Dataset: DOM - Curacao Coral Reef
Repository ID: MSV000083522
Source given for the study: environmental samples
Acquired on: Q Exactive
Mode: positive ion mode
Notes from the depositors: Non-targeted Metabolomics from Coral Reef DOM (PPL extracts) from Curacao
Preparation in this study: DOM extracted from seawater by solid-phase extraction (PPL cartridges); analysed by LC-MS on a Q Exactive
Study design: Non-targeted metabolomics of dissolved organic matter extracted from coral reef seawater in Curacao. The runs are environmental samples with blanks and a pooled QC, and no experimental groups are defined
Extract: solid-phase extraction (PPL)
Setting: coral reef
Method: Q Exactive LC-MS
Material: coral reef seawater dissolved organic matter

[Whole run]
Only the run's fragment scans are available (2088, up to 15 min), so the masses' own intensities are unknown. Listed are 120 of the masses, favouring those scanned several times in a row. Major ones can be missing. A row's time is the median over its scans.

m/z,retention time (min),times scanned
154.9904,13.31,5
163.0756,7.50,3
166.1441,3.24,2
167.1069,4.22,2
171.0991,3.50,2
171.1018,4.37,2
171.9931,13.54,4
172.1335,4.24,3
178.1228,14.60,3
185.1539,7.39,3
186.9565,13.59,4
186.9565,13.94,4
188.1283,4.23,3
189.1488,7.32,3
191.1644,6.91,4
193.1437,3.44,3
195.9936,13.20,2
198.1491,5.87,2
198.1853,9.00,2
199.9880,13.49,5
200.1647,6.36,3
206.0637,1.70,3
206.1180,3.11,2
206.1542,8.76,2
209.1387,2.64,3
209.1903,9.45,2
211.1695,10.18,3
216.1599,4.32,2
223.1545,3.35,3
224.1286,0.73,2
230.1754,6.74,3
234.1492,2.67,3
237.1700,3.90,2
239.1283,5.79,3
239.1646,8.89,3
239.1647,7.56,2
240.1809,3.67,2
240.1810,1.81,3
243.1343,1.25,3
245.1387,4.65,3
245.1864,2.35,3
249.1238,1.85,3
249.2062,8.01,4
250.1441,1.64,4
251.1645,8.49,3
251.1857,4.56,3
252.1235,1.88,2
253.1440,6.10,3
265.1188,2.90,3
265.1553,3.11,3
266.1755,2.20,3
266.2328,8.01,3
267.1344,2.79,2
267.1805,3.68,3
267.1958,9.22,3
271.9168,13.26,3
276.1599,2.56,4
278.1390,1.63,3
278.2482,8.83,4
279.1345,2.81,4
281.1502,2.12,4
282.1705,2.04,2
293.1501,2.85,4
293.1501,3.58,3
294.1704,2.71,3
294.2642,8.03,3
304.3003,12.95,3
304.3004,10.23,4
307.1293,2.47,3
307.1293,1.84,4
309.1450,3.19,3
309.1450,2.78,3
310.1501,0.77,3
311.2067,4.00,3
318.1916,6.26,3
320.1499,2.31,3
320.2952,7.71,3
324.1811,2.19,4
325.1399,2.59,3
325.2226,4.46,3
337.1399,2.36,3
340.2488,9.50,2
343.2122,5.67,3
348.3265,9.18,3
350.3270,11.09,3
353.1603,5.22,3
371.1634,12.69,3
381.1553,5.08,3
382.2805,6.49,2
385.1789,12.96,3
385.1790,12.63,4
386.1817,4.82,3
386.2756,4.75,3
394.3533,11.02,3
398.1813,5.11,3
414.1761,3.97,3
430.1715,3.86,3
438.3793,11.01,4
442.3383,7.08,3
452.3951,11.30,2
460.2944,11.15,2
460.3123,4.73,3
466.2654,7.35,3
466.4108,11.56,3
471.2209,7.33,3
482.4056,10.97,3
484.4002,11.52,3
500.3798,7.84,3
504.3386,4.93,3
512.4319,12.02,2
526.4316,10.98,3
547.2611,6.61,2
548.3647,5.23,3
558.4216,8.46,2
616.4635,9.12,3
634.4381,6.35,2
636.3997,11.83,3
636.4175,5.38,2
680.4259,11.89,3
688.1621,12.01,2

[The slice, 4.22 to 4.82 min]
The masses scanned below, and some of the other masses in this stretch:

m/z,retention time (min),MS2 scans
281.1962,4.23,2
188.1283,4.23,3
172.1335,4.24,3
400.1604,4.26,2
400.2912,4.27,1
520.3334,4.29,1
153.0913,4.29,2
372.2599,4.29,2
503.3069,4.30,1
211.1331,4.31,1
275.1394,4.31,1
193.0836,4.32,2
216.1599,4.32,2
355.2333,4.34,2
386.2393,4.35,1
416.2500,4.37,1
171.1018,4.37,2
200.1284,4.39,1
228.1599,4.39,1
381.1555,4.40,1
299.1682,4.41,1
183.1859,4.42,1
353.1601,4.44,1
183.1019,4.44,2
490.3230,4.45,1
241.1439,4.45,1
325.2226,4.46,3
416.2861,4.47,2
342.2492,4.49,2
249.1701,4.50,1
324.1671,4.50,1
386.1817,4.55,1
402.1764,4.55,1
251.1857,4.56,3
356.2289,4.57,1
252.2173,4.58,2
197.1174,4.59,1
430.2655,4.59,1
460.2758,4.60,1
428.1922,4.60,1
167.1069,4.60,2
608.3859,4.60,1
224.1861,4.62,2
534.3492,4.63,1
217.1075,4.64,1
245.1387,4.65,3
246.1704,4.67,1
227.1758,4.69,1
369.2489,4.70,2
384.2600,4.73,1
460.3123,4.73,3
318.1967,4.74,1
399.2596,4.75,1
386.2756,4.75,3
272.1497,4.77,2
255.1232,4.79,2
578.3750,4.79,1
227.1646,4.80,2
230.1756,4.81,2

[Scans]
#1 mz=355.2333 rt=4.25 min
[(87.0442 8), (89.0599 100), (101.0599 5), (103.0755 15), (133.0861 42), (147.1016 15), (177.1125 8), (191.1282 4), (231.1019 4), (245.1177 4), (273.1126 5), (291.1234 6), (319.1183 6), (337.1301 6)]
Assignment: Likely formula C16H34O8 ([M+H]+, ion C16H35O8+). Class: Organooxygen compounds.
Annotated peaks:
- 87.0442: C4H7O2+
- 89.0599: C4H9O2+
- 101.0599: C5H9O2+
- 103.0755: C5H11O2+
- 133.0861: C6H13O3+
- 147.1016: C7H15O3+
- 177.1125: C8H17O4+ (loss of C8H18O4)

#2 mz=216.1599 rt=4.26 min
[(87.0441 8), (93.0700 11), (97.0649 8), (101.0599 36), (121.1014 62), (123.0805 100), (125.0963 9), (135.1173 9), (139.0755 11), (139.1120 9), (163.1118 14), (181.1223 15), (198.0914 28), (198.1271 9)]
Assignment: Likely formula C11H18O3 ([M+NH4]+, ion C11H22NO3+).
Chance of each structure for C11H18O3 [M+NH4]+:
- undecane-2,5,10-trione, CC(=O)CCCCC(=O)CCC(C)=O 0.05
- undecane-2,6,10-trione, CC(=O)CCCC(=O)CCCC(C)=O 0.05
- 5-acetylnonane-2,8-dione, CC(=O)CCC(CCC(C)=O)C(C)=O 0.04
- none of these 0.86
Annotated peaks:
- 87.0441: C4H7O2+ (loss of C7H15NO)
- 93.0700: C7H9+
- 97.0649: C6H9O+ (loss of C5H13NO2)
- 101.0599: C5H9O2+ (loss of C6H13NO)
- 121.1014: C9H13+
- 123.0805: C8H11O+
- 125.0963: C8H13O+ (loss of C3H9NO2)
- 135.1173: C10H15+
- 139.0755: C8H11O2+
- 139.1120: C9H15O+ (loss of C2H7NO2)
- 163.1118: C11H15O+ (loss of 2 H2O + NH3)
- 181.1223: C11H17O2+ (loss of H2O + NH3)

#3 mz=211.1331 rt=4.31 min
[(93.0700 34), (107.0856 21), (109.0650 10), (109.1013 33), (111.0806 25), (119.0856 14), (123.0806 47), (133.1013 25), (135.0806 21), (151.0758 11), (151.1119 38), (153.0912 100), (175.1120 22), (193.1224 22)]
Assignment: Likely formula C12H18O3 ([M+H]+, ion C12H19O3+).
Chance of each structure for C12H18O3 [M+H]+:
- CC(=O)C=CC1C2(C)CC(O)CC1(C)O2 0.19
- Jasmonic acid, CCC=CCC1C(=O)CCC1CC(=O)O 0.07
- none of these 0.74
Annotated peaks:
- 93.0700: C7H9+ (loss of C5H10O3)
- 107.0856: C8H11+ (loss of C4H8O3)
- 109.0650: C7H9O+ (loss of C5H10O2)
- 109.1013: C8H13+ (loss of C4H6O3)
- 111.0806: C7H11O+ (loss of C5H8O2)
- 119.0856: C9H11+ (loss of C3H8O3)
- 123.0806: C8H11O+ (loss of C4H8O2)
- 133.1013: C10H13+ (loss of C2H6O3)
- 135.0806: C9H11O+ (loss of C3H8O2)
- 151.0758: C9H11O2+ (loss of C3H8O)
- 151.1119: C10H15O+ (loss of C2H4O2)
- 153.0912: C9H13O2+ (loss of C3H6O)
- 175.1120: C12H15O+ (loss of 2 H2O)
- 193.1224: C12H17O2+ (loss of H2O)

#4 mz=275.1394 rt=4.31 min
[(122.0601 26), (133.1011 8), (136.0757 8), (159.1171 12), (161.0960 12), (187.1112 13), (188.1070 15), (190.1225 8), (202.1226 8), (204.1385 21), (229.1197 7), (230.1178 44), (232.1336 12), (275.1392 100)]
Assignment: Ion formula C15H19N2O3+; adduct and structure open.
Annotated peaks:
- 122.0601: C7H8NO+ (loss of C8H11NO2)
- 133.1011: C10H13+ (loss of C5H6N2O3)
- 136.0757: C8H10NO+ (loss of C7H9NO2)
- 159.1171: C12H15+ (loss of C3H4N2O3)
- 161.0960: C11H13O+ (loss of C4H6N2O2)
- 187.1112: C13H15O+ (loss of C2H4N2O2)
- 188.1070: C12H14NO+ (loss of C3H5NO2)
- 190.1225: C12H16NO+ (loss of C3H3NO2)
- 202.1226: C13H16NO+ (loss of C2H3NO2)
- 204.1385: C13H18NO+ (loss of C2HNO2)
- 230.1178: C14H16NO2+ (loss of CH3NO)
- 232.1336: C14H18NO2+ (loss of HNCO)
- 275.1392: C15H19N2O3+ precursor

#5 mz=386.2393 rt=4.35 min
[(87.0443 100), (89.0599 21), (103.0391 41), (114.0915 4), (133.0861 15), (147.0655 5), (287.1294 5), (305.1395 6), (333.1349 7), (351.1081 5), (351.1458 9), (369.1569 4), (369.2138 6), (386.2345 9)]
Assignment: Likely formula C16H32O9 ([M+NH4]+, ion C16H36NO9+).
Annotated peaks:
- 87.0443: C4H7O2+
- 89.0599: C4H9O2+
- 103.0391: C4H7O3+
- 133.0861: C6H13O3+
- 147.0655: C6H11O4+
- 386.2345: C16H36NO9+ precursor

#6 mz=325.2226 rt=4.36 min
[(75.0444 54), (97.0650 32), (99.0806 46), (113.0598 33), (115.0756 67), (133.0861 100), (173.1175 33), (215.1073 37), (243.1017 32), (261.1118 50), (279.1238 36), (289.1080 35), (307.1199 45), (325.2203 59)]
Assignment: Low-mass fragments fit 133.0861 C6H13O3+, 115.0756 C6H11O2+, 113.0598 C6H9O2+, 99.0806 C6H11O+, 97.0650 C6H9O+, 75.0444 C3H7O2+. Formula candidates: C15H33O7+ 0.27.

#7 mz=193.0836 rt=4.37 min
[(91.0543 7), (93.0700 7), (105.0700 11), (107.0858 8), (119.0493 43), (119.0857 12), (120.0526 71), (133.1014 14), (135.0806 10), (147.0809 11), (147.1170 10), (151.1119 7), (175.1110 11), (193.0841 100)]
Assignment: Best ion formula, uncertain: C9H14NaO3+. A better scan would help confirm this.

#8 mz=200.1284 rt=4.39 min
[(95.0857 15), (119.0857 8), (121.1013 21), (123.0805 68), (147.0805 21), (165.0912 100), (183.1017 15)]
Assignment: Likely formula C10H14O3 ([M+NH4]+, ion C10H18NO3+).
Annotated peaks:
- 95.0857: C7H11+ (loss of C3H7NO3)
- 119.0857: C9H11+
- 121.1013: C9H13+ (loss of CH5NO3)
- 123.0805: C8H11O+ (loss of C2H7NO2)
- 147.0805: C10H11O+ (loss of 2 H2O + NH3)
- 165.0912: C10H13O2+ (loss of H2O + NH3)
- 183.1017: C10H15O3+ (loss of NH3)

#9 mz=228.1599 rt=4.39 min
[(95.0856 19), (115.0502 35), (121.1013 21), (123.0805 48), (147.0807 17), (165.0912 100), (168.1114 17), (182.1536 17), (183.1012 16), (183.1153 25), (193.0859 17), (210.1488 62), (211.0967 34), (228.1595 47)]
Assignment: Ion formula C12H22NO3+; adduct and structure open.
Annotated peaks:
- 95.0856: C7H11+ (loss of C5H11NO3)
- 121.1013: C9H13+ (loss of C3H9NO3)
- 123.0805: C8H11O+ (loss of C4H11NO2)
- 147.0807: C10H11O+
- 165.0912: C10H13O2+
- 182.1536: C11H20NO+ (loss of CH2O2)
- 183.1012: C10H15O3+ (loss of C2H7N)
- 210.1488: C12H20NO2+ (loss of H2O)
- 228.1595: C12H22NO3+ precursor

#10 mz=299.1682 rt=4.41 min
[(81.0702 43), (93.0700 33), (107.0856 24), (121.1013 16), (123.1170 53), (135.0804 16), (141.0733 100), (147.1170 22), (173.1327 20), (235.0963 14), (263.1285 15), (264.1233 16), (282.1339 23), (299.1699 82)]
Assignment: Formula candidates: C16H27O3S+ 0.65. If C16H27O3S+: assigned product ions: 173.1327 C13H17+, 147.1170 C11H15+, 141.0733 C8H13S+, 135.0804 C9H11O+, 123.1170 C9H15+, 121.1013 C9H13+, 107.0856 C8H11+, 93.0700 C7H9+, 81.0702 C6H9+.

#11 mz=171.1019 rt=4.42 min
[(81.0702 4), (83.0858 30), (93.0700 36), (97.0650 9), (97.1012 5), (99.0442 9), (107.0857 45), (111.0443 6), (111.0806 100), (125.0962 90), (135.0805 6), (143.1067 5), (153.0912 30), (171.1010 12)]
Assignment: Ion formula C9H15O3+; adduct and structure open.
Annotated peaks:
- 81.0702: C6H9+ (loss of C3H6O3)
- 83.0858: C6H11+ (loss of C3H4O3)
- 93.0700: C7H9+ (loss of C2H6O3)
- 97.0650: C6H9O+ (loss of C3H6O2)
- 97.1012: C7H13+ (loss of C2H2O3)
- 99.0442: C5H7O2+ (loss of C4H8O)
- 107.0857: C8H11+ (loss of CH2O2 + H2O)
- 111.0443: C6H7O2+ (loss of C3H8O)
- 111.0806: C7H11O+ (loss of C2H4O2)
- 125.0962: C8H13O+ (loss of CH2O2)
- 135.0805: C9H11O+ (loss of 2 H2O)
- 143.1067: C8H15O2+ (loss of CO)
- 153.0912: C9H13O2+ (loss of H2O)
- 171.1010: C9H15O3+ precursor

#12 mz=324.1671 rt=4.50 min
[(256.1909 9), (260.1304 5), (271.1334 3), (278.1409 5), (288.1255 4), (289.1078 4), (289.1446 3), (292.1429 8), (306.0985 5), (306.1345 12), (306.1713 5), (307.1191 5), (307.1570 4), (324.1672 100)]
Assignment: Unknown.

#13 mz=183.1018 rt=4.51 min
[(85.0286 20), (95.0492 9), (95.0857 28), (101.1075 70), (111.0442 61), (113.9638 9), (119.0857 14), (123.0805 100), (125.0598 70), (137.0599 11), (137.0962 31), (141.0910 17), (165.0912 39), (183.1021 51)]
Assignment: Comes out with scan 8, and together they fit one molecule, C10H14O3, as [M+NH4]+ there and [M+H]+ here. The ion is then C10H15O3+.
Annotated peaks:
- 85.0286: C4H5O2+ (loss of C6H10O)
- 95.0492: C6H7O+ (loss of C4H8O2)
- 95.0857: C7H11+ (loss of C3H4O3)
- 111.0442: C6H7O2+ (loss of C4H8O)
- 119.0857: C9H11+ (loss of CH2O2 + H2O)
- 123.0805: C8H11O+ (loss of C2H4O2)
- 125.0598: C7H9O2+ (loss of C3H6O)
- 137.0599: C8H9O2+ (loss of C2H6O)
- 137.0962: C9H13O+ (loss of CH2O2)
- 141.0910: C8H13O2+ (loss of C2H2O)
- 165.0912: C10H13O2+ (loss of H2O)
- 183.1021: C10H15O3+ precursor

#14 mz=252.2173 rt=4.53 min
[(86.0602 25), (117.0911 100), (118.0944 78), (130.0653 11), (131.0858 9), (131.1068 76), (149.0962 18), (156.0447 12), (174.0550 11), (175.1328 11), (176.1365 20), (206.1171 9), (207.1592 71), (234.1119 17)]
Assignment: Ion formula C12H30NO4+; adduct and structure open.
Annotated peaks:
- 117.0911: C6H13O2+
- 131.1068: C7H15O2+
- 175.1328: C9H19O3+
- 207.1592: C10H23O4+ (loss of C2H7N)

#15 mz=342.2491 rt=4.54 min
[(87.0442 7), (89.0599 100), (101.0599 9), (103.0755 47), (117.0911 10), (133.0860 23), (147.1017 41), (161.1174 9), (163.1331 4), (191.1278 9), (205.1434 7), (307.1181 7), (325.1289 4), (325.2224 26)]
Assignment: Likely formula C15H32O7 ([M+NH4]+, ion C15H36NO7+).
Annotated peaks:
- 87.0442: C4H7O2+
- 89.0599: C4H9O2+
- 101.0599: C5H9O2+
- 103.0755: C5H11O2+
- 117.0911: C6H13O2+
- 133.0860: C6H13O3+
- 147.1017: C7H15O3+
- 161.1174: C8H17O3+
- 325.2224: C15H33O7+ (loss of NH3)

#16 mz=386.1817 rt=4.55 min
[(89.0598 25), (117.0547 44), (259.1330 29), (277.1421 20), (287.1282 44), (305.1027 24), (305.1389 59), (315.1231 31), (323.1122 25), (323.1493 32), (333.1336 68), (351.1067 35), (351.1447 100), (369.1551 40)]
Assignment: Likely formula C18H24O8 ([M+NH4]+, ion C18H28NO8+).
Annotated peaks:
- 89.0598: C4H9O2+
- 117.0547: C5H9O3+
- 259.1330: C16H19O3+
- 287.1282: C17H19O4+
- 305.1027: C16H17O6+
- 305.1389: C17H21O5+
- 315.1231: C18H19O5+
- 323.1122: C16H19O7+
- 323.1493: C17H23O6+ (loss of CH5NO2)
- 333.1336: C18H21O6+ (loss of 2 H2O + NH3)
- 351.1447: C18H23O7+ (loss of H2O + NH3)
- 369.1551: C18H25O8+ (loss of NH3)

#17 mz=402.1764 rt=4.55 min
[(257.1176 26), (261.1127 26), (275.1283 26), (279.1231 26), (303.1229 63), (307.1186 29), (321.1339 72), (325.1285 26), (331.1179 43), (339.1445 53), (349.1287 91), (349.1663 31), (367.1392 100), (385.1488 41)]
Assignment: Likely formula C18H24O9 ([M+NH4]+, ion C18H28NO9+).
Annotated peaks:
- 257.1176: C16H17O3+
- 261.1127: C15H17O4+
- 275.1283: C16H19O4+
- 279.1231: C15H19O5+ (loss of C3H9NO4)
- 303.1229: C17H19O5+
- 307.1186: C16H19O6+
- 321.1339: C17H21O6+
- 325.1285: C16H21O7+ (loss of C2H7NO2)
- 331.1179: C18H19O6+
- 339.1445: C17H23O7+ (loss of CH5NO2)
- 349.1287: C18H21O7+ (loss of 2 H2O + NH3)
- 367.1392: C18H23O8+ (loss of H2O + NH3)
- 385.1488: C18H25O9+ (loss of NH3)

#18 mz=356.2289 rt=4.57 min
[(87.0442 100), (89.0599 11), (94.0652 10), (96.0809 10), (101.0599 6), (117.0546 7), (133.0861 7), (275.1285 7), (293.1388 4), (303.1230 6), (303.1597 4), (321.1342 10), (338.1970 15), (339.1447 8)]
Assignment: Likely formula C15H30O8 ([M+NH4]+, ion C15H34NO8+).
Annotated peaks:
- 87.0442: C4H7O2+
- 89.0599: C4H9O2+
- 101.0599: C5H9O2+
- 117.0546: C5H9O3+
- 133.0861: C6H13O3+

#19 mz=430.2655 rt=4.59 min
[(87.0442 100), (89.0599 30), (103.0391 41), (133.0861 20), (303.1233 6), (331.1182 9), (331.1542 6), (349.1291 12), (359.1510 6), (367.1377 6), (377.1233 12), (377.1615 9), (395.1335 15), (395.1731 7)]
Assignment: Likely formula C18H36O10 ([M+NH4]+, ion C18H40NO10+).
Annotated peaks:
- 87.0442: C4H7O2+
- 89.0599: C4H9O2+
- 103.0391: C4H7O3+
- 133.0861: C6H13O3+

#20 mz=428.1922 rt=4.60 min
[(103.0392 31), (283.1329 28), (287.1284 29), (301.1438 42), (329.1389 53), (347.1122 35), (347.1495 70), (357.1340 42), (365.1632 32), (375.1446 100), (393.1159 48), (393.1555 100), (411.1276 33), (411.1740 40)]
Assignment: Ion formula C20H30NO9+; adduct and structure open.
Annotated peaks:
- 103.0392: C4H7O3+
- 283.1329: C18H19O3+
- 287.1284: C17H19O4+
- 301.1438: C18H21O4+
- 329.1389: C19H21O5+
- 347.1122: C18H19O7+
- 347.1495: C19H23O6+
- 357.1340: C20H21O6+
- 375.1446: C20H23O7+ (loss of 2 H2O + NH3)
- 393.1555: C20H25O8+ (loss of H2O + NH3)

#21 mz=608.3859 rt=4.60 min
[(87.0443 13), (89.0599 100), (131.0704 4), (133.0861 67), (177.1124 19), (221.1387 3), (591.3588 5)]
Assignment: Tentative: HO-PEG13-OH (C26H54O14, [M+NH4]+), OCCOCCOCCOCCOCCOCCOCCOCCOCCOCCOCCOCCOCCO, or a close isomer.
Annotated peaks:
- 87.0443: C4H7O2+
- 89.0599: C4H9O2+
- 133.0861: C6H13O3+
- 177.1124: C8H17O4+
- 221.1387: C10H21O5+

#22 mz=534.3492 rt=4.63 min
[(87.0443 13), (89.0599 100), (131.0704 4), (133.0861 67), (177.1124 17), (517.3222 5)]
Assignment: Likely formula C23H48O12 ([M+NH4]+, ion C23H52NO12+). Class: Organooxygen compounds.
Annotated peaks:
- 87.0443: C4H7O2+
- 89.0599: C4H9O2+
- 131.0704: C6H11O3+
- 133.0861: C6H13O3+
- 177.1124: C8H17O4+
- 517.3222: C23H49O12+ (loss of NH3)

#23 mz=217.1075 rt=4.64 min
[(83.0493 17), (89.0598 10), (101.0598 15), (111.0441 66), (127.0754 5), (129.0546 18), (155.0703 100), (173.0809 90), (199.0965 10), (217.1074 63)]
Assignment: Ion formula C10H17O5+; adduct and structure open.
Annotated peaks:
- 83.0493: C5H7O+ (loss of C5H10O4)
- 89.0598: C4H9O2+ (loss of C6H8O3)
- 101.0598: C5H9O2+ (loss of C5H8O3)
- 111.0441: C6H7O2+ (loss of C4H10O3)
- 127.0754: C7H11O2+ (loss of C3H6O3)
- 129.0546: C6H9O3+ (loss of C4H8O2)
- 155.0703: C8H11O3+ (loss of C2H6O2)
- 173.0809: C8H13O4+ (loss of C2H4O)
- 199.0965: C10H15O4+ (loss of H2O)
- 217.1074: C10H17O5+ precursor

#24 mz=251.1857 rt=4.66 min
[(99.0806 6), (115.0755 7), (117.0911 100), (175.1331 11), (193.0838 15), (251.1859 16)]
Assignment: Likely formula C12H26O5 ([M+H]+, ion C12H27O5+).
Chance of each structure for C12H26O5 [M+H]+:
- CC(O)COCC(C)OC(C)COCC(C)O 0.29
- Tetrapropylene glycol, CC(O)COC(C)COC(C)COC(C)CO 0.18
- CC(O)COC(C)COCC(C)OCC(C)O 0.17
- 1-[2-[2-(2-hydroxypropoxy)propoxy]propoxy]propan-2-ol, CC(O)COCC(C)OCC(C)OCC(C)O 0.09
- 3-[3-[3-(3-hydroxypropoxy)propoxy]propoxy]propan-1-ol, OCCCOCCCOCCCOCCCO 0.09
- none of these 0.18
Annotated peaks:
- 99.0806: C6H11O+
- 115.0755: C6H11O2+
- 117.0911: C6H13O2+ (loss of C6H14O3)
- 175.1331: C9H19O3+ (loss of C3H8O2)
- 251.1859: C12H27O5+ precursor

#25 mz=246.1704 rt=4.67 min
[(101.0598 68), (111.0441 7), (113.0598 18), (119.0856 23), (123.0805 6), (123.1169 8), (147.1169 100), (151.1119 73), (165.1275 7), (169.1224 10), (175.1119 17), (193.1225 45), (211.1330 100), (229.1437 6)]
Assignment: Ion formula C12H24NO4+; adduct and structure open.
Annotated peaks:
- 101.0598: C5H9O2+ (loss of C7H15NO2)
- 111.0441: C6H7O2+
- 113.0598: C6H9O2+ (loss of C6H15NO2)
- 119.0856: C9H11+
- 123.0805: C8H11O+
- 123.1169: C9H15+ (loss of C3H9NO4)
- 147.1169: C11H15+
- 151.1119: C10H15O+
- 165.1275: C11H17O+
- 169.1224: C10H17O2+ (loss of C2H7NO2)
- 175.1119: C12H15O+
- 193.1225: C12H17O2+ (loss of 2 H2O + NH3)
- 211.1330: C12H19O3+ (loss of H2O + NH3)
- 229.1437: C12H21O4+ (loss of NH3)

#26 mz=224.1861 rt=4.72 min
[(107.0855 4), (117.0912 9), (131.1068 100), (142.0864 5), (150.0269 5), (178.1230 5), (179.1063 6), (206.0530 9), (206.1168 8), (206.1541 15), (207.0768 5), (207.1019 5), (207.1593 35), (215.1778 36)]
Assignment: Likely formula C10H22O4 ([M+NH4]+, ion C10H26NO4+).
Chance of each structure for C10H22O4 [M+NH4]+:
- COCC(C)OCC(C)OCC(C)O 0.19
- 1-[1-(2-methoxypropoxy)propan-2-yloxy]propan-2-ol, COC(C)COCC(C)OCC(C)O 0.05
- 3-[3-(3-methoxypropoxy)propoxy]propan-1-ol, COCCCOCCCOCCCO 0.04
- 1-[2-(2-methoxypropoxy)propoxy]propan-2-ol, COC(C)COC(C)COCC(C)O 0.04
- none of these 0.68
Annotated peaks:
- 117.0912: C6H13O2+
- 131.1068: C7H15O2+
- 207.1593: C10H23O4+ (loss of NH3)

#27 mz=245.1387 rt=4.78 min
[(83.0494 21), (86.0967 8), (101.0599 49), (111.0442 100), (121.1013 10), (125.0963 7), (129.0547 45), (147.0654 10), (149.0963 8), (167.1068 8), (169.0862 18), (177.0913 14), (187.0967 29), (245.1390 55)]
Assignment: Ion formula C12H21O5+; adduct and structure open.
Annotated peaks:
- 83.0494: C5H7O+ (loss of C7H14O4)
- 101.0599: C5H9O2+ (loss of C7H12O3)
- 111.0442: C6H7O2+ (loss of C6H14O3)
- 121.1013: C9H13+ (loss of C3H8O5)
- 125.0963: C8H13O+ (loss of C4H8O4)
- 129.0547: C6H9O3+ (loss of C6H12O2)
- 147.0654: C6H11O4+ (loss of C6H10O)
- 149.0963: C10H13O+
- 167.1068: C10H15O2+ (loss of C2H6O3)
- 169.0862: C9H13O3+ (loss of C3H8O2)
- 177.0913: C11H13O2+
- 187.0967: C9H15O4+ (loss of C3H6O)
- 245.1390: C12H21O5+ precursor

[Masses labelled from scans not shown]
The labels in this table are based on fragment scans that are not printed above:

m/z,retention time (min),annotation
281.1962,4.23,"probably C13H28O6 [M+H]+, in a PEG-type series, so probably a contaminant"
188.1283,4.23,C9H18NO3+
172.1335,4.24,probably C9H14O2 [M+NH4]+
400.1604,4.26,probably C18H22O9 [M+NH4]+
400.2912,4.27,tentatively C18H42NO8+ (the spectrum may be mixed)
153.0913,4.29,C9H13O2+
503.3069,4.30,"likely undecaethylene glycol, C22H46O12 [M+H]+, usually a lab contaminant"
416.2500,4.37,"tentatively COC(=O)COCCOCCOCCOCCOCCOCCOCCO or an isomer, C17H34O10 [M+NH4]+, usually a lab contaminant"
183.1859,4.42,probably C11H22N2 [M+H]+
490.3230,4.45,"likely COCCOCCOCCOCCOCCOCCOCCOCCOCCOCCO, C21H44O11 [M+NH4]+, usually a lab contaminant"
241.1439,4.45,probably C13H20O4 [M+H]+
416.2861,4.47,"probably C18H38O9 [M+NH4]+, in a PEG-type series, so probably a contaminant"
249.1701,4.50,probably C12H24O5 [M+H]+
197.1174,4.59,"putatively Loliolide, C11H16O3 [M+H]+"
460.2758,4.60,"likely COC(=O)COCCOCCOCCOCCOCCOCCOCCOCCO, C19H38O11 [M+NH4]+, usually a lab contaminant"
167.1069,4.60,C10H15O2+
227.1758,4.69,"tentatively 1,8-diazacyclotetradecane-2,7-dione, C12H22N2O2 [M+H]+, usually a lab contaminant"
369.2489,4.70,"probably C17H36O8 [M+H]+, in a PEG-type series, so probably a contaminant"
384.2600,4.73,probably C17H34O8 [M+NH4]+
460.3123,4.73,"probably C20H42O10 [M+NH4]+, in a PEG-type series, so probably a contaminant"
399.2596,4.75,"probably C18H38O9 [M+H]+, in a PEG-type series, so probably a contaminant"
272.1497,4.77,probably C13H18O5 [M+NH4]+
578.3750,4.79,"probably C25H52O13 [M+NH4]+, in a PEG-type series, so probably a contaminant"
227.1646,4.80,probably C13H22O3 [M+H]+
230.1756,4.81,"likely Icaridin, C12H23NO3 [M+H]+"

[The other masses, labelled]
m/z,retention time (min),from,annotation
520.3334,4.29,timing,"probably [M+NH4]+ of the molecule that gives 503.3069 (likely undecaethylene glycol), usually a lab contaminant"
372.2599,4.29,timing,"probably [M+NH4]+ of the molecule that gives 355.2333 (C16H34O8), in a PEG-type series, so probably a contaminant"
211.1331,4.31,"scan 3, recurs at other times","probably C12H18O3 [M+H]+ (perhaps background, or a peak's tail)"
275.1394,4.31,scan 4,C15H19N2O3+
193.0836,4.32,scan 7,tentatively C9H14NaO3+
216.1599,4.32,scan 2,probably C11H18O3 [M+NH4]+
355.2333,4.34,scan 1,"probably C16H34O8 [M+H]+, in a PEG-type series, so probably a contaminant"
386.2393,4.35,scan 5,probably C16H32O9 [M+NH4]+
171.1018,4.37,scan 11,C9H15O3+
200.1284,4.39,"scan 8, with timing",probably [M+NH4]+ of the molecule that gives 183.1019 (C10H14O3)
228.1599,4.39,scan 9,C12H22NO3+
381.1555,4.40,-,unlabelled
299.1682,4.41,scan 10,unlabelled
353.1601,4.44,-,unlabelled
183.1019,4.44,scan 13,probably C10H14O3 [M+H]+
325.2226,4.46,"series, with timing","probably [M+H]+ of the molecule that gives 342.2492 (C15H32O7), in a PEG-type series, so probably a contaminant"
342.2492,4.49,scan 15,"probably C15H32O7 [M+NH4]+, in a PEG-type series, so probably a contaminant"
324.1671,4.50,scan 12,unlabelled
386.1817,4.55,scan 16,probably C18H24O8 [M+NH4]+
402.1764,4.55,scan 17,probably C18H24O9 [M+NH4]+
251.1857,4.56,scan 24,probably C12H26O5 [M+H]+
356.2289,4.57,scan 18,probably C15H30O8 [M+NH4]+
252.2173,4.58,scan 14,C12H30NO4+
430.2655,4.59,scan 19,probably C18H36O10 [M+NH4]+
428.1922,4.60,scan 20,C20H30NO9+
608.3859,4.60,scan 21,"tentatively HO-PEG13-OH or an isomer, C26H54O14 [M+NH4]+, usually a lab contaminant"
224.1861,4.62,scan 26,probably C10H22O4 [M+NH4]+
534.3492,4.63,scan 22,"probably C23H48O12 [M+NH4]+, in a PEG-type series, so probably a contaminant"
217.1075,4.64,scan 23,C10H17O5+
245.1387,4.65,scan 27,C12H21O5+
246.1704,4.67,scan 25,C12H24NO4+
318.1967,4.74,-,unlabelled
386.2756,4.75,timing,"probably [M+NH4]+ of the molecule that gives 369.2489 (C17H36O8), in a PEG-type series, so probably a contaminant"
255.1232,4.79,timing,probably [M+H]+ of the molecule that gives 272.1497 (C13H18O5)

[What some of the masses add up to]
- At 4.30 min, 2 masses probably come from one molecule, likely undecaethylene glycol (C22H46O12), usually a lab contaminant: 503.3069 [M+H]+ and 520.3334 [M+NH4]+.
- At 4.34 min, 2 masses probably come from one molecule, C16H34O8, in a PEG-type series, so probably a contaminant: 355.2333 [M+H]+ and 372.2599 [M+NH4]+.
- At 4.44 min, 2 masses probably come from one molecule, C10H14O3: 183.1019 [M+H]+ and 200.1284 [M+NH4]+.
- At 4.49 min, 2 masses probably come from one molecule, C15H32O7, in a PEG-type series, so probably a contaminant: 342.2492 [M+NH4]+ and 325.2226 [M+H]+.
- At 4.70 min, 2 masses probably come from one molecule, C17H36O8, in a PEG-type series, so probably a contaminant: 369.2489 [M+H]+ and 386.2756 [M+NH4]+.
- At 4.77 min, 2 masses probably come from one molecule, C13H18O5: 272.1497 [M+NH4]+ and 255.1232 [M+H]+.